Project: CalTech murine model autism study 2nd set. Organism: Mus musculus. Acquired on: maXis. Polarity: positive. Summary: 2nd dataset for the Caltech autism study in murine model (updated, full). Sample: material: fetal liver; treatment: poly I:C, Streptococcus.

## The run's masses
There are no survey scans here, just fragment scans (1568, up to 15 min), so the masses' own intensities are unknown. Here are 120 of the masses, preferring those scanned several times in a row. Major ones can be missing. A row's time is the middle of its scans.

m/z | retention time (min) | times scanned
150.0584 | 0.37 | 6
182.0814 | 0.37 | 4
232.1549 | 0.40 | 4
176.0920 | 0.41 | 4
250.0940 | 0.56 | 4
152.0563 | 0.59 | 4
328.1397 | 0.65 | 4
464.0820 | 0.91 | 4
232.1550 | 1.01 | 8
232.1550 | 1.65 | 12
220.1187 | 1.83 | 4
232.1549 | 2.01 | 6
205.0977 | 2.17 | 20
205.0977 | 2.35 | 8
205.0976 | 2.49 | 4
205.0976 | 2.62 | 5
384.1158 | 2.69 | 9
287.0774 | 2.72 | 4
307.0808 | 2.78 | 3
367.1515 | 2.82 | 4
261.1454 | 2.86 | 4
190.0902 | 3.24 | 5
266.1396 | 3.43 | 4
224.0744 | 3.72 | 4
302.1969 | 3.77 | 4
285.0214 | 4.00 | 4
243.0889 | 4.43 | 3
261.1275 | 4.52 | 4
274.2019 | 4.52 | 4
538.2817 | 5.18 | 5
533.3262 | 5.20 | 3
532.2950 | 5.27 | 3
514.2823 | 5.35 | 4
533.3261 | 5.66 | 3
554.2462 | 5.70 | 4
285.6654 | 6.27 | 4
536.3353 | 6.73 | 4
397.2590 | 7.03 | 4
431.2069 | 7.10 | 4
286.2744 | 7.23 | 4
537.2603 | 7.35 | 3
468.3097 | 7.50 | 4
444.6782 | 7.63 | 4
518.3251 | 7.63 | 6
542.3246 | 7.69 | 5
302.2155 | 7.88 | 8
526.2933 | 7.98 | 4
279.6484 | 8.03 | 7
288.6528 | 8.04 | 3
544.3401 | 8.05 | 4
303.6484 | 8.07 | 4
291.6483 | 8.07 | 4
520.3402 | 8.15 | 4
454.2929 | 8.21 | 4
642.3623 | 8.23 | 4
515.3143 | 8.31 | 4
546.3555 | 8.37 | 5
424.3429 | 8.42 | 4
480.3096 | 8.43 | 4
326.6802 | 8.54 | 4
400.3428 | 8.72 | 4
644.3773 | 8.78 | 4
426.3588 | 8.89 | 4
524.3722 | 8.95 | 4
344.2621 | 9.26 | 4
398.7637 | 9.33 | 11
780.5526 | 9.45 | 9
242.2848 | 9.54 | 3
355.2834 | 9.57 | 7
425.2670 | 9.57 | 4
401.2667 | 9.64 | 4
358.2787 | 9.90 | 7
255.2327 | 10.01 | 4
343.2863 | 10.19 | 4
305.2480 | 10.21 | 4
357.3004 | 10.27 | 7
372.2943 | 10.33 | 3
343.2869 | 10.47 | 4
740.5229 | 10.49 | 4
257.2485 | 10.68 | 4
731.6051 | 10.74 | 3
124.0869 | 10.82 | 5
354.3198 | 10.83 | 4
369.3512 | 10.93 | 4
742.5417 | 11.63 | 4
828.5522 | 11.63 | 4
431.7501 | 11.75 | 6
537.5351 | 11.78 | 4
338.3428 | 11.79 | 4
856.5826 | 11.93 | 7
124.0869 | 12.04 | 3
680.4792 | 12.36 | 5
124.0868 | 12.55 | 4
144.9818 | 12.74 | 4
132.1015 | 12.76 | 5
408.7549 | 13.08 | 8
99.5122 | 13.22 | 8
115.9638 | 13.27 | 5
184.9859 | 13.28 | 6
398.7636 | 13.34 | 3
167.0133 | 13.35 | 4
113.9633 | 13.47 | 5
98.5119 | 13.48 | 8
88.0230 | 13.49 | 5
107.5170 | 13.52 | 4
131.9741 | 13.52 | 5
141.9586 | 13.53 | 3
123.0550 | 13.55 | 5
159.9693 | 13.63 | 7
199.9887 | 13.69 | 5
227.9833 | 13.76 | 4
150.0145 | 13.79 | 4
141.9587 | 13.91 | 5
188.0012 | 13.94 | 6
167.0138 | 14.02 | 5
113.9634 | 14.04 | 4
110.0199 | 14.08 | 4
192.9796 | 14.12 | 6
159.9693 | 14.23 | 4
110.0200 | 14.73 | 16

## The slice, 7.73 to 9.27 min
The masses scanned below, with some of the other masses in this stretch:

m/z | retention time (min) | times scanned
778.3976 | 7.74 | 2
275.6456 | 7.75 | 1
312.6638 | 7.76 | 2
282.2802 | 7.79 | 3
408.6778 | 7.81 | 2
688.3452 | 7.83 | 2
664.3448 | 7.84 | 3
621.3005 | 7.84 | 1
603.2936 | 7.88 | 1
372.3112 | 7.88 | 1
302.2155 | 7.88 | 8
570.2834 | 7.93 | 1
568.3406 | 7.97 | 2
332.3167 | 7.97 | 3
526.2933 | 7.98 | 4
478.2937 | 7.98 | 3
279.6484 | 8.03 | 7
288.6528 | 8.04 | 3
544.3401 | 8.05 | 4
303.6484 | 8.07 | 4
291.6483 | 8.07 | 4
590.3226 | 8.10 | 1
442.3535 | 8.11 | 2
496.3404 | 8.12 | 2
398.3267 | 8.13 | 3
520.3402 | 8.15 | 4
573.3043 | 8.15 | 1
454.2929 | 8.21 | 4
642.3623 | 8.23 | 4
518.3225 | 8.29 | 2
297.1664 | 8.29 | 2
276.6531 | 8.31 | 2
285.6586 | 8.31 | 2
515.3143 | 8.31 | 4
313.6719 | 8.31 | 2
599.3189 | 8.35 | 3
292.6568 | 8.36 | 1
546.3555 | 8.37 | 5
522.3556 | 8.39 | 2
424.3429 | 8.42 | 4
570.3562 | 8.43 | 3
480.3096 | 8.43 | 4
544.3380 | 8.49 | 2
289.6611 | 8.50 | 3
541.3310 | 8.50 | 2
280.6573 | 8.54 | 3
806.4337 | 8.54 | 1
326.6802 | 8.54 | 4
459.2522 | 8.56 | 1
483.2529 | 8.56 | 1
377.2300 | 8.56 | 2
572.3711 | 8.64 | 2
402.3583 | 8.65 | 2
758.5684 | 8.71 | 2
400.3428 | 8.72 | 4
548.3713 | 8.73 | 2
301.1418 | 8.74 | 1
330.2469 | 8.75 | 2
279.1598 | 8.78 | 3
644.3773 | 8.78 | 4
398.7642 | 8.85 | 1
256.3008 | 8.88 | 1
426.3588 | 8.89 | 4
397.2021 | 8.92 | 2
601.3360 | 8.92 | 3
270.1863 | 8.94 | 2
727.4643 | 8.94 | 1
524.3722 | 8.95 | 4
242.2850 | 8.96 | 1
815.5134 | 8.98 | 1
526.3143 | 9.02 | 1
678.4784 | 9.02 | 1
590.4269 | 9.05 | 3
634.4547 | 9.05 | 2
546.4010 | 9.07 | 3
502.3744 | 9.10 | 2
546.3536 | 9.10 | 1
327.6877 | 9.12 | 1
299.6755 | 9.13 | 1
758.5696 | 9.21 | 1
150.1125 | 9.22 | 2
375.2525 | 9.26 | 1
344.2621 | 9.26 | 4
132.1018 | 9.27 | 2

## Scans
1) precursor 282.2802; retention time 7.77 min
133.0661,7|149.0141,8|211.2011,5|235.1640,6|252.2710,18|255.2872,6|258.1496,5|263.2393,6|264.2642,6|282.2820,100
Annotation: Losses from the precursor: CH2O to 252.2710. Formula: undetermined. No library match.

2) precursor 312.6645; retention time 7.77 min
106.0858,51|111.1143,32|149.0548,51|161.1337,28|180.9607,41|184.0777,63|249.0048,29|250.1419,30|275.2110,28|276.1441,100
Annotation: By mass alone: 106.0858 C4H12NO2+. Formula: undetermined. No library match.

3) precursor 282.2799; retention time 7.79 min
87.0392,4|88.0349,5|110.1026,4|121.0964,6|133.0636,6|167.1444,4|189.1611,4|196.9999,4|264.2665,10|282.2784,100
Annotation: Tentative composition C18H36NO+.

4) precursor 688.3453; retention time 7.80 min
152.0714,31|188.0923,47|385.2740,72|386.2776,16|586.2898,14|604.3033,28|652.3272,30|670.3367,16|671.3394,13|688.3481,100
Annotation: Tentative composition C33H55NO12P+.
Peaks:
  m/z 152.0714 C8H10NO2+
  m/z 188.0923 C8H14NO4+
  m/z 604.3033 C32H47NO8P+
  m/z 652.3272 C33H51NO10P+
  m/z 670.3367 C33H53NO11P+
  m/z 671.3394 C33H54NO11P+•
  m/z 688.3481 C33H55NO12P+ (precursor)
Candidates for C33H54NO12P [M+H]+, with the chance of each:
  CCC=CCC=CCC=CCC=CCC=CCC=CCCC(=O)OC(CO)COP(=O)(O)OCCNCC1(O)OCC(O)C(O)C1O 0.18
  CCC=CCC=CCC=CCC=CCC=CCC=CCCC(=O)OCC(O)COP(=O)(O)OCCNCC1(O)OCC(O)C(O)C1O 0.18
  something else 0.64

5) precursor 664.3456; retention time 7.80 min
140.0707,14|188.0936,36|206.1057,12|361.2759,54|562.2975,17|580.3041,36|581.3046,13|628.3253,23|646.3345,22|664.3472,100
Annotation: Ion C31H55NO12P+, likely [M+H]+ of C31H54NO12P; structure open.
Peaks:
  m/z 140.0707 C7H10NO2+
  m/z 361.2759 C23H37O3+
  m/z 580.3041 C30H47NO8P+
  m/z 628.3253 C31H51NO10P+
  m/z 646.3345 C31H53NO11P+
  m/z 664.3472 C31H55NO12P+ (precursor)
Candidates for C31H54NO12P [M+H]+, with the chance of each:
  CCCCCC=CCC=CCC=CCC=CCCCC(=O)OC(CO)COP(=O)(O)OCCNCC1(O)OCC(O)C(O)C1O (in silico) 0.13
  CCCCCC=CCC=CCC=CCC=CCCCC(=O)OCC(O)COP(=O)(O)OCCNCC1(O)OCC(O)C(O)C1O (in silico) 0.06
  something else 0.81

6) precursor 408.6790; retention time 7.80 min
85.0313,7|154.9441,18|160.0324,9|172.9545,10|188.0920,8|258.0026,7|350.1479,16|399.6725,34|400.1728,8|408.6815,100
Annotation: Formula: undetermined. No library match.

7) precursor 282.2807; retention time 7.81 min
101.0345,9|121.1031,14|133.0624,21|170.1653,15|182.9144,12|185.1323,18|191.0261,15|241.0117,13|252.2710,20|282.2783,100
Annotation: Tentative composition C18H36NO+. A better scan would help confirm this.

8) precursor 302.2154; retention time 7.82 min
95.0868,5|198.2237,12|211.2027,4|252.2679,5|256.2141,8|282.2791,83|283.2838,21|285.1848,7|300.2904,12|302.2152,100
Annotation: Tentative composition C16H32NO2S+. A better scan would help confirm this. Some main peaks are unassigned, so the spectrum may be mixed.

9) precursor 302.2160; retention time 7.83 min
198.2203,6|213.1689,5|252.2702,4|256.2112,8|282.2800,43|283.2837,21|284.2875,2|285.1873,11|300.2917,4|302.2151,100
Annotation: Tentative composition C16H32NO2S+.

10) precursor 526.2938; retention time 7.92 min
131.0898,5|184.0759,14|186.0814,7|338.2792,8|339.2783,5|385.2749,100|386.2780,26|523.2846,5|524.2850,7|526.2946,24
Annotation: Ion formula C27H45NO7P+; adduct and structure open. Likely class: Glycerophospholipids.
Peaks:
  m/z 184.0759 C12H10NO+
  m/z 385.2749 C25H37O3+
  m/z 526.2946 C27H45NO7P+ (precursor)

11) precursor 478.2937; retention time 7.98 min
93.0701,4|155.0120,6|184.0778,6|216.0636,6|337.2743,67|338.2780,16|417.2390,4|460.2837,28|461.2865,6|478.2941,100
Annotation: Ion formula C23H45NO7P+; adduct and structure open. Likely class: Glycerophospholipids.
Peaks:
  m/z 93.0701 C7H9+
  m/z 216.0636 C5H15NO6P+
  m/z 337.2743 C21H37O3+
  m/z 417.2390 C21H38O6P+
  m/z 460.2837 C23H43NO6P+
  m/z 478.2941 C23H45NO7P+ (precursor)

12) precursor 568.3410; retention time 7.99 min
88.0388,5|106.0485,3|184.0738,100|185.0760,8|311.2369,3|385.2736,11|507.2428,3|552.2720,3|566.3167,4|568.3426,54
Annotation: Ion formula C30H51NO7P+; adduct and structure open. Likely class: Glycerophospholipids.
Peaks:
  m/z 88.0388 C3H6NO2+
  m/z 184.0738 C5H15NO4P+
  m/z 568.3426 C30H51NO7P+ (precursor)

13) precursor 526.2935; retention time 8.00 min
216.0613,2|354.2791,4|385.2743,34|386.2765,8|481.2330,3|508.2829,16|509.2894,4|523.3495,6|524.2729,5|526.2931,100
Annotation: Ion formula C27H45NO7P+; adduct and structure open. Likely class: Glycerophospholipids.
Peaks:
  m/z 385.2743 C25H37O3+
  m/z 481.2330 C25H38O7P+
  m/z 508.2829 C27H43NO6P+
  m/z 509.2894 C27H44NO6P+•
  m/z 526.2931 C27H45NO7P+ (precursor)

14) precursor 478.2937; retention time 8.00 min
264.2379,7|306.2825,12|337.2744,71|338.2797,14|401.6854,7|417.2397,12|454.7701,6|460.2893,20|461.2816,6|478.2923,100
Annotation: LPE 18:2, C23H44NO7P, [M+H]+; lysophosphatidylethanolamine by its class-specific fragments.
Peaks:
  m/z 337.2744 C21H37O3+
  m/z 417.2397 C21H38O6P+
  m/z 478.2923 C23H45NO7P+ (precursor)

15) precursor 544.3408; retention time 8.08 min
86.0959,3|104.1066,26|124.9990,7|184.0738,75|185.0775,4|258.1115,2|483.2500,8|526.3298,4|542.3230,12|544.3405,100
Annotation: [M+H]+ of LPC 20:4, C28H50NO7P.
Peaks:
  m/z 104.1066 C5H14NO+
  m/z 124.9990 C2H6O4P+
  m/z 184.0738 C5H15NO4P+
  m/z 526.3298 C28H49NO6P+
  m/z 544.3405 C28H51NO7P+ (precursor)

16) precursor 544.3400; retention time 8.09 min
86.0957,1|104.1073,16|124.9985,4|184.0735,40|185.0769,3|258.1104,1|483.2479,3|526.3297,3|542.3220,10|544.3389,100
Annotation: lysophosphatidylcholine; LPC 20:4; C28H50NO7P; [M+H]+.
Peaks:
  m/z 104.1073 C5H14NO+
  m/z 184.0735 C5H15NO4P+
  m/z 526.3297 C28H49NO6P+
  m/z 544.3389 C28H51NO7P+ (precursor)

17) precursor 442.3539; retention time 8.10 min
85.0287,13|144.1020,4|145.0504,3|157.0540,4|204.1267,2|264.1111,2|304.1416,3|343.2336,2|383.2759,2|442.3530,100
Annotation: CAR 18:1;O, C25H47NO5, [M+H]+; acylcarnitine by its class-specific fragments.
Peaks:
  m/z 85.0287 C4H5O2+
  m/z 144.1020 C7H14NO2+
  m/z 145.0504 C6H9O4+
  m/z 442.3530 C25H48NO5+ (precursor)

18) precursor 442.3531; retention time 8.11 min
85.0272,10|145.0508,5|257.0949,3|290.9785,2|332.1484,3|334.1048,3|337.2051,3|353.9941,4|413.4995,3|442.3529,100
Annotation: Tentative composition C25H48NO5+. A better scan would help confirm this.

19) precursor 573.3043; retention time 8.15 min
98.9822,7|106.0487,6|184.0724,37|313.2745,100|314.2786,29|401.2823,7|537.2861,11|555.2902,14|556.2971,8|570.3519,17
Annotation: Losses from the precursor: 2 H2O to 537.2861. By mass alone: 106.0487 C3H8NO3+. Formula: undetermined. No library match.

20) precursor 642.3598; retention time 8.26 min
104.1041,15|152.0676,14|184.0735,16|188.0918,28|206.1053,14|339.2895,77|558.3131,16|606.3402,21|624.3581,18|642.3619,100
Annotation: Losses from the precursor: 2 H2O to 606.3402. Formula: undetermined. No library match.

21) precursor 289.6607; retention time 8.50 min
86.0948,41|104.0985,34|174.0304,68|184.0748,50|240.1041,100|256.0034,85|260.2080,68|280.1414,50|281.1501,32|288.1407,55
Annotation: Formula: undetermined. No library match.

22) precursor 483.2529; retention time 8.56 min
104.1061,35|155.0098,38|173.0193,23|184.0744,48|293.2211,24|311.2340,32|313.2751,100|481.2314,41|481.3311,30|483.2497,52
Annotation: By mass alone: 104.1061 C5H14NO+. Possible markers: 104.1061 (choline). Formula: undetermined. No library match.

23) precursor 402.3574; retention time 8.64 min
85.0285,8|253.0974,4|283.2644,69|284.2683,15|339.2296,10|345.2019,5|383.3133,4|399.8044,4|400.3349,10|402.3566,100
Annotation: Tentative composition C23H48NO4+.
Peaks:
  m/z 85.0285 C4H5O2+
  m/z 283.2644 C18H35O2+
  m/z 402.3566 C23H48NO4+ (precursor)

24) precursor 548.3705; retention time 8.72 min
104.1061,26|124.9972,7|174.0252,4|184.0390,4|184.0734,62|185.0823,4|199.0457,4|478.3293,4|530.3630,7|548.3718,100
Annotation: LPC 20:2, C28H54NO7P, [M+H]+; lysophosphatidylcholine by its class-specific fragments.
Peaks:
  m/z 104.1061 C5H14NO+
  m/z 184.0390 C11H6NO2+
  m/z 184.0734 C5H15NO4P+
  m/z 478.3293 C24H49NO6P+
  m/z 530.3630 C28H53NO6P+
  m/z 548.3718 C28H55NO7P+ (precursor)

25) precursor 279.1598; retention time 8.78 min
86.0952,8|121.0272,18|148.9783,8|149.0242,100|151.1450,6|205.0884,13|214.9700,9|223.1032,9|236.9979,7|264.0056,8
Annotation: Ion C16H23O4+, likely [M+H]+ of C16H22O4; structure open. Likely class: Benzene and substituted derivatives.
Peaks:
  m/z 149.0242 C8H5O3+
Candidates for C16H22O4 [M+H]+, with the chance of each:
  Dibutyl phthalate, CCCCOC(=O)c1ccccc1C(=O)OCCCC 0.33
  Diisobutyl phthalate, CC(C)COC(=O)c1ccccc1C(=O)OCC(C)C 0.05
  Butyl isobutyl phthalate, CCCCOC(=O)c1ccccc1C(=O)OCC(C)C 0.04
  Octyl hydrogen phthalate, CCCCCCCCOC(=O)c1ccccc1C(=O)O 0.03
  something else 0.55

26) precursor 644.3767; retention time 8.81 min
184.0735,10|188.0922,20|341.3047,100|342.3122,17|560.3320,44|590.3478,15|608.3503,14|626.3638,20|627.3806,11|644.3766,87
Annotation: Tentative composition C29H59NO12P+.
Peaks:
  m/z 184.0735 C5H15NO4P+
  m/z 188.0922 C8H14NO4+
  m/z 341.3047 C21H41O3+
  m/z 590.3478 C29H53NO9P+
  m/z 626.3638 C29H57NO11P+
  m/z 644.3766 C29H59NO12P+ (precursor)
Candidates for C29H58NO12P [M+H]+, with the chance of each:
  CCCCCCCCCCCCCCCCCC(=O)OCC(O)COP(=O)(O)OCCNCC1(O)OCC(O)C(O)C1O 0.22
  CCCCCCCCCCCCCCCCCC(=O)OC(CO)COP(=O)(O)OCCNCC1(O)OCC(O)C(O)C1O 0.16
  something else 0.62

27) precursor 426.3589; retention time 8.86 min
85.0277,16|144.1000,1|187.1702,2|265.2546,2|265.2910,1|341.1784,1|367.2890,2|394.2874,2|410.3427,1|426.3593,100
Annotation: Ion formula C25H48NO4+; adduct and structure open. Likely class: Fatty Acyls.
Peaks:
  m/z 85.0277 C4H5O2+
  m/z 187.1702 C11H23O2+
  m/z 265.2546 C18H33O+
  m/z 265.2910 C19H37+
  m/z 426.3593 C25H48NO4+ (precursor)

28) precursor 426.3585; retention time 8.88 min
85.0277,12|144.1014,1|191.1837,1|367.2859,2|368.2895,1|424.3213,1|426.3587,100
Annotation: Fragments are those of a acylcarnitine. Mass fits CAR 18:1, C25H47NO4, as [M+H]+.
Peaks:
  m/z 85.0277 C4H5O2+
  m/z 144.1014 C7H14NO2+
  m/z 367.2859 C22H39O4+
  m/z 426.3587 C25H48NO4+ (precursor)

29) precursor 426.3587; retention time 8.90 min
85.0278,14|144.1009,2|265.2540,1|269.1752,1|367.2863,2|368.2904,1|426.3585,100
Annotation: Fragments are those of a acylcarnitine. Mass fits CAR 18:1, C25H47NO4, as [M+H]+.
Peaks:
  m/z 85.0278 C4H5O2+
  m/z 144.1009 C7H14NO2+
  m/z 265.2540 C18H33O+
  m/z 269.1752 C15H25O4+
  m/z 367.2863 C22H39O4+
  m/z 426.3585 C25H48NO4+ (precursor)

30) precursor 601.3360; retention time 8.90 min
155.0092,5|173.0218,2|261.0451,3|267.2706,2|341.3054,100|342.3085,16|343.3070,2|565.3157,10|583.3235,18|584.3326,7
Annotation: [M+H]+ of LPI 18:0, C27H53O12P.
Peaks:
  m/z 341.3054 C21H41O3+
  m/z 565.3157 C27H50O10P+
  m/z 583.3235 C27H52O11P+

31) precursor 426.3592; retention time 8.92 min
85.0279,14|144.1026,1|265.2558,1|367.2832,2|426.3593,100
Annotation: Ion formula C25H48NO4+; adduct and structure open. Likely class: Fatty Acyls.
Peaks:
  m/z 85.0279 C4H5O2+
  m/z 144.1026 C7H14NO2+
  m/z 367.2832 C22H39O4+
  m/z 426.3593 C25H48NO4+ (precursor)

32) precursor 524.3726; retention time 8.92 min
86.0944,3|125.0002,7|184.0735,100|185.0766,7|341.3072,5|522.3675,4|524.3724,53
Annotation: Ion formula C26H55NO7P+; adduct and structure open. Likely class: Glycerophospholipids.
Peaks:
  m/z 125.0002 C2H6O4P+
  m/z 184.0735 C5H15NO4P+
  m/z 524.3724 C26H55NO7P+ (precursor)

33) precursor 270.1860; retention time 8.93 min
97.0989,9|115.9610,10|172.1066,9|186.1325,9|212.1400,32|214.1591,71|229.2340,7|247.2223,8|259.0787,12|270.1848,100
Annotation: Ion C18H24NO+, likely [M+H]+ of C18H23NO; structure open.

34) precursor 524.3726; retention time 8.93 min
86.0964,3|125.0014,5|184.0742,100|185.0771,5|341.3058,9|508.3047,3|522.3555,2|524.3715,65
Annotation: Ion formula C26H55NO7P+; adduct and structure open.
Peaks:
  m/z 184.0742 C5H15NO4P+
  m/z 341.3058 C21H41O3+
  m/z 524.3715 C26H55NO7P+ (precursor)

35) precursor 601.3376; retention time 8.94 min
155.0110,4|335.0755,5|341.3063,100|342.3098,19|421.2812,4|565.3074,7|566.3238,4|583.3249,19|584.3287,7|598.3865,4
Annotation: [M+H]+ of LPI 18:0, C27H53O12P.
Peaks:
  m/z 155.0110 C3H8O5P+
  m/z 335.0755 C9H20O11P+
  m/z 341.3063 C21H41O3+
  m/z 421.2812 C21H41O8+
  m/z 583.3249 C27H52O11P+

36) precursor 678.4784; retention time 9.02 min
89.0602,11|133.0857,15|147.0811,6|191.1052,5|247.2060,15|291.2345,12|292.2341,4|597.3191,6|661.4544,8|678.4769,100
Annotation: Ion C35H68NO11+, likely [M+NH4]+ of C35H64O11; structure open.
Peaks:
  m/z 89.0602 C4H9O2+
  m/z 133.0857 C6H13O3+
  m/z 147.0811 C10H11O+
  m/z 247.2060 C17H27O+
  m/z 661.4544 C35H65O11+
  m/z 678.4769 C35H68NO11+ (precursor)
Candidates for C35H64O11 [M+NH4]+, with the chance of each:
  CCCCCCCCCc1ccc(OCCOCCOCCOCCOCCOCCOCCOCCOCCOCCO)cc1 0.43
  CCCCCCCCCc1ccccc1OCCOCCOCCOCCOCCOCCOCCOCCOCCOCCO 0.08
  CC(C)CCCCCCc1ccc(OCCOCCOCCOCCOCCOCCOCCOCCOCCOCCO)cc1 0.04
  something else 0.45

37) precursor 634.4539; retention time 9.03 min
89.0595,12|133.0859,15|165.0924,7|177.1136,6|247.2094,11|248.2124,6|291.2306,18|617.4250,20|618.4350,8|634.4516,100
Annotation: Ion formula C33H64NO10+; adduct and structure open.
Peaks:
  m/z 89.0595 C4H9O2+
  m/z 133.0859 C6H13O3+
  m/z 248.2124 C17H28O+•
  m/z 291.2306 C19H31O2+
  m/z 617.4250 C33H61O10+
  m/z 634.4516 C33H64NO10+ (precursor)

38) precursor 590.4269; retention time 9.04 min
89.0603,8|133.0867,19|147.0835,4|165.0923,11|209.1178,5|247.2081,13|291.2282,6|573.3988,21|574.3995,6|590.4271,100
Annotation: Ion C31H60NO9+, likely [M+NH4]+ of C31H56O9; structure open.
Peaks:
  m/z 165.0923 C10H13O2+
  m/z 209.1178 C12H17O3+
  m/z 573.3988 C31H57O9+
  m/z 590.4271 C31H60NO9+ (precursor)
Candidates for C31H56O9 [M+NH4]+, with the chance of each:
  CCCCCCCCCc1ccc(OCCOCCOCCOCCOCCOCCOCCOCCO)cc1 0.44
  CCCCCCC(C)(C)c1ccc(OCCOCCOCCOCCOCCOCCOCCOCCO)cc1 0.19
  CCCCCCCCCc1ccccc1OCCOCCOCCOCCOCCOCCOCCOCCO 0.14
  CCC(C)CCC(CC)c1ccc(OCCOCCOCCOCCOCCOCCOCCOCCO)cc1 0.06
  something else 0.17

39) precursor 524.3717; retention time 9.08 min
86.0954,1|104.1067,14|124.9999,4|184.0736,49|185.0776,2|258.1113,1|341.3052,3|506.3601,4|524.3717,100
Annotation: Level 3: LPC 18:0 | C26H54NO7P | [M+H]+.
Peaks:
  m/z 104.1067 C5H14NO+
  m/z 124.9999 C2H6O4P+
  m/z 184.0736 C5H15NO4P+
  m/z 341.3052 C21H41O3+
  m/z 506.3601 C26H53NO6P+
  m/z 524.3717 C26H55NO7P+ (precursor)

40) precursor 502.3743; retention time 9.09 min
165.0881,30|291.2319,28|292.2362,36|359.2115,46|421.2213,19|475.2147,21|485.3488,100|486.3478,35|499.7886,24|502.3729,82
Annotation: Losses from the precursor: NH3 to 485.3488. Formula: undetermined. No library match.

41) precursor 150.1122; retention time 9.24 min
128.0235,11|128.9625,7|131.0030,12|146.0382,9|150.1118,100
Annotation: Tentative composition C6H16NO3+.

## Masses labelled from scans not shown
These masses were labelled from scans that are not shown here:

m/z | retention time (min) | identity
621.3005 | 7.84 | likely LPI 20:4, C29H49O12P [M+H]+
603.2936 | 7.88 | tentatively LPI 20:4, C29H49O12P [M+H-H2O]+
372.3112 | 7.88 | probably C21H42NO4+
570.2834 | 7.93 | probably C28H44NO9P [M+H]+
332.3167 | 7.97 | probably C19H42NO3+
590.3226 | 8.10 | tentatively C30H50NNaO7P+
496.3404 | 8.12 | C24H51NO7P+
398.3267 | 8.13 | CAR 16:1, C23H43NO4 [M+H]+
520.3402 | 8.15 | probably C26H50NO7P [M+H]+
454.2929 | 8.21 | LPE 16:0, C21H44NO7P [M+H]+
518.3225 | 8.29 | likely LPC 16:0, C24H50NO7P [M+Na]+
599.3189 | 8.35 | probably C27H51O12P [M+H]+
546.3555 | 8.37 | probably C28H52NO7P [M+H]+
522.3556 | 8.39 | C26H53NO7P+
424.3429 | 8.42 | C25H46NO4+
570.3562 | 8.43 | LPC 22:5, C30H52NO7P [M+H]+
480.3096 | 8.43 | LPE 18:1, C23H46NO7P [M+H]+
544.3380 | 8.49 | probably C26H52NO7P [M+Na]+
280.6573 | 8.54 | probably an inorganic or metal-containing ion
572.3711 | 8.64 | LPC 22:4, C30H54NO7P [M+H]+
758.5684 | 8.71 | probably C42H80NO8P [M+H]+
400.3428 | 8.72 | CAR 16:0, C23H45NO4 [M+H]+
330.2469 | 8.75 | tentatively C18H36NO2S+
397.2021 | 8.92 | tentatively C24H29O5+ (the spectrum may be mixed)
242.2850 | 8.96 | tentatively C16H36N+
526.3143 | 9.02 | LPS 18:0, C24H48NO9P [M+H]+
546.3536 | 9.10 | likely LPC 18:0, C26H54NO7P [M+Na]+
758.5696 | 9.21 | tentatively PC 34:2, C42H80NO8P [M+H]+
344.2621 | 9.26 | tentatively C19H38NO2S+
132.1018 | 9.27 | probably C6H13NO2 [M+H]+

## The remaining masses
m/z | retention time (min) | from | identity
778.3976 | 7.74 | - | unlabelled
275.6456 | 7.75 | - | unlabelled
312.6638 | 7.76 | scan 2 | unlabelled
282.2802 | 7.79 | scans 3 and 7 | tentatively C18H36NO+
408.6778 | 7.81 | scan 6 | unlabelled
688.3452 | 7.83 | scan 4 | tentatively C33H55NO12P+
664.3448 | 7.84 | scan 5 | probably C31H54NO12P [M+H]+
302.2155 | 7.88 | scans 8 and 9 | tentatively C16H32NO2S+ (the spectrum may be mixed)
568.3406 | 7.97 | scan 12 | C30H51NO7P+
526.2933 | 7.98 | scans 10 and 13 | C27H45NO7P+
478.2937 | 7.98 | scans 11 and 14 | LPE 18:2, C23H44NO7P [M+H]+
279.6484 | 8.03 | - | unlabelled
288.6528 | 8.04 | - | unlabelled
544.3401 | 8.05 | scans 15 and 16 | LPC 20:4, C28H50NO7P [M+H]+
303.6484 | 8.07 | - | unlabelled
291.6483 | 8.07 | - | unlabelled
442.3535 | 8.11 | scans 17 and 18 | CAR 18:1;O, C25H47NO5 [M+H]+
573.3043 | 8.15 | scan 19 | unlabelled
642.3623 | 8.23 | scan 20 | unlabelled
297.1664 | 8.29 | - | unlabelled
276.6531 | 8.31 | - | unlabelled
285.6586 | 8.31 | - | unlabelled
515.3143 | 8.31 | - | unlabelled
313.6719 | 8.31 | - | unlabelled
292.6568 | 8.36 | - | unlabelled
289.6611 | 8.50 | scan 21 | unlabelled
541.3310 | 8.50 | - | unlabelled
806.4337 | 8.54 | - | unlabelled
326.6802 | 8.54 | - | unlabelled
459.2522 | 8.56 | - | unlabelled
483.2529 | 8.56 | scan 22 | unlabelled
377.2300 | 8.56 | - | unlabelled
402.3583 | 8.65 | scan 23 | tentatively C23H48NO4+
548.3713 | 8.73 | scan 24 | LPC 20:2, C28H54NO7P [M+H]+
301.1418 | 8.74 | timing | probably [M+Na]+ of the molecule that gives 279.1598 (C16H22O4)
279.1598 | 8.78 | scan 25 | probably C16H22O4 [M+H]+
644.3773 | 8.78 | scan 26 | tentatively C29H59NO12P+
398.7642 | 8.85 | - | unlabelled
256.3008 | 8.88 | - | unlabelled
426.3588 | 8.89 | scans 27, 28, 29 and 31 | CAR 18:1, C25H47NO4 [M+H]+
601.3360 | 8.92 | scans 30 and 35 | LPI 18:0, C27H53O12P [M+H]+
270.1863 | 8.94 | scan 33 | probably C18H23NO [M+H]+
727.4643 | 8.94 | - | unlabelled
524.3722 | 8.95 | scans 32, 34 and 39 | LPC 18:0, C26H54NO7P [M+H]+
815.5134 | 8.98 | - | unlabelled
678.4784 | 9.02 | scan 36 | probably C35H64O11 [M+NH4]+, in a PEG-type series, so probably a contaminant
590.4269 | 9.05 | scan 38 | probably C31H56O9 [M+NH4]+, in a PEG-type series, so probably a contaminant
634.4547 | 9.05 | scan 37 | C33H64NO10+, in a PEG-type series, so probably a contaminant
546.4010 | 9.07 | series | likely an ethoxylated polymer, in a series 44.026 Da apart in neutral mass
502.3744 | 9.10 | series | likely an ethoxylated polymer, in a series 44.026 Da apart in neutral mass
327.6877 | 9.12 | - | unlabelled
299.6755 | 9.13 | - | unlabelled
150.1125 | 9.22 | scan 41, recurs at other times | tentatively C6H16NO3+ (perhaps background, or a peak's tail)
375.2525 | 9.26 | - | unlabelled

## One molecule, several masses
- At 8.78 min, 2 masses probably come from one molecule, C16H22O4: 279.1598 [M+H]+ and 301.1418 [M+Na]+.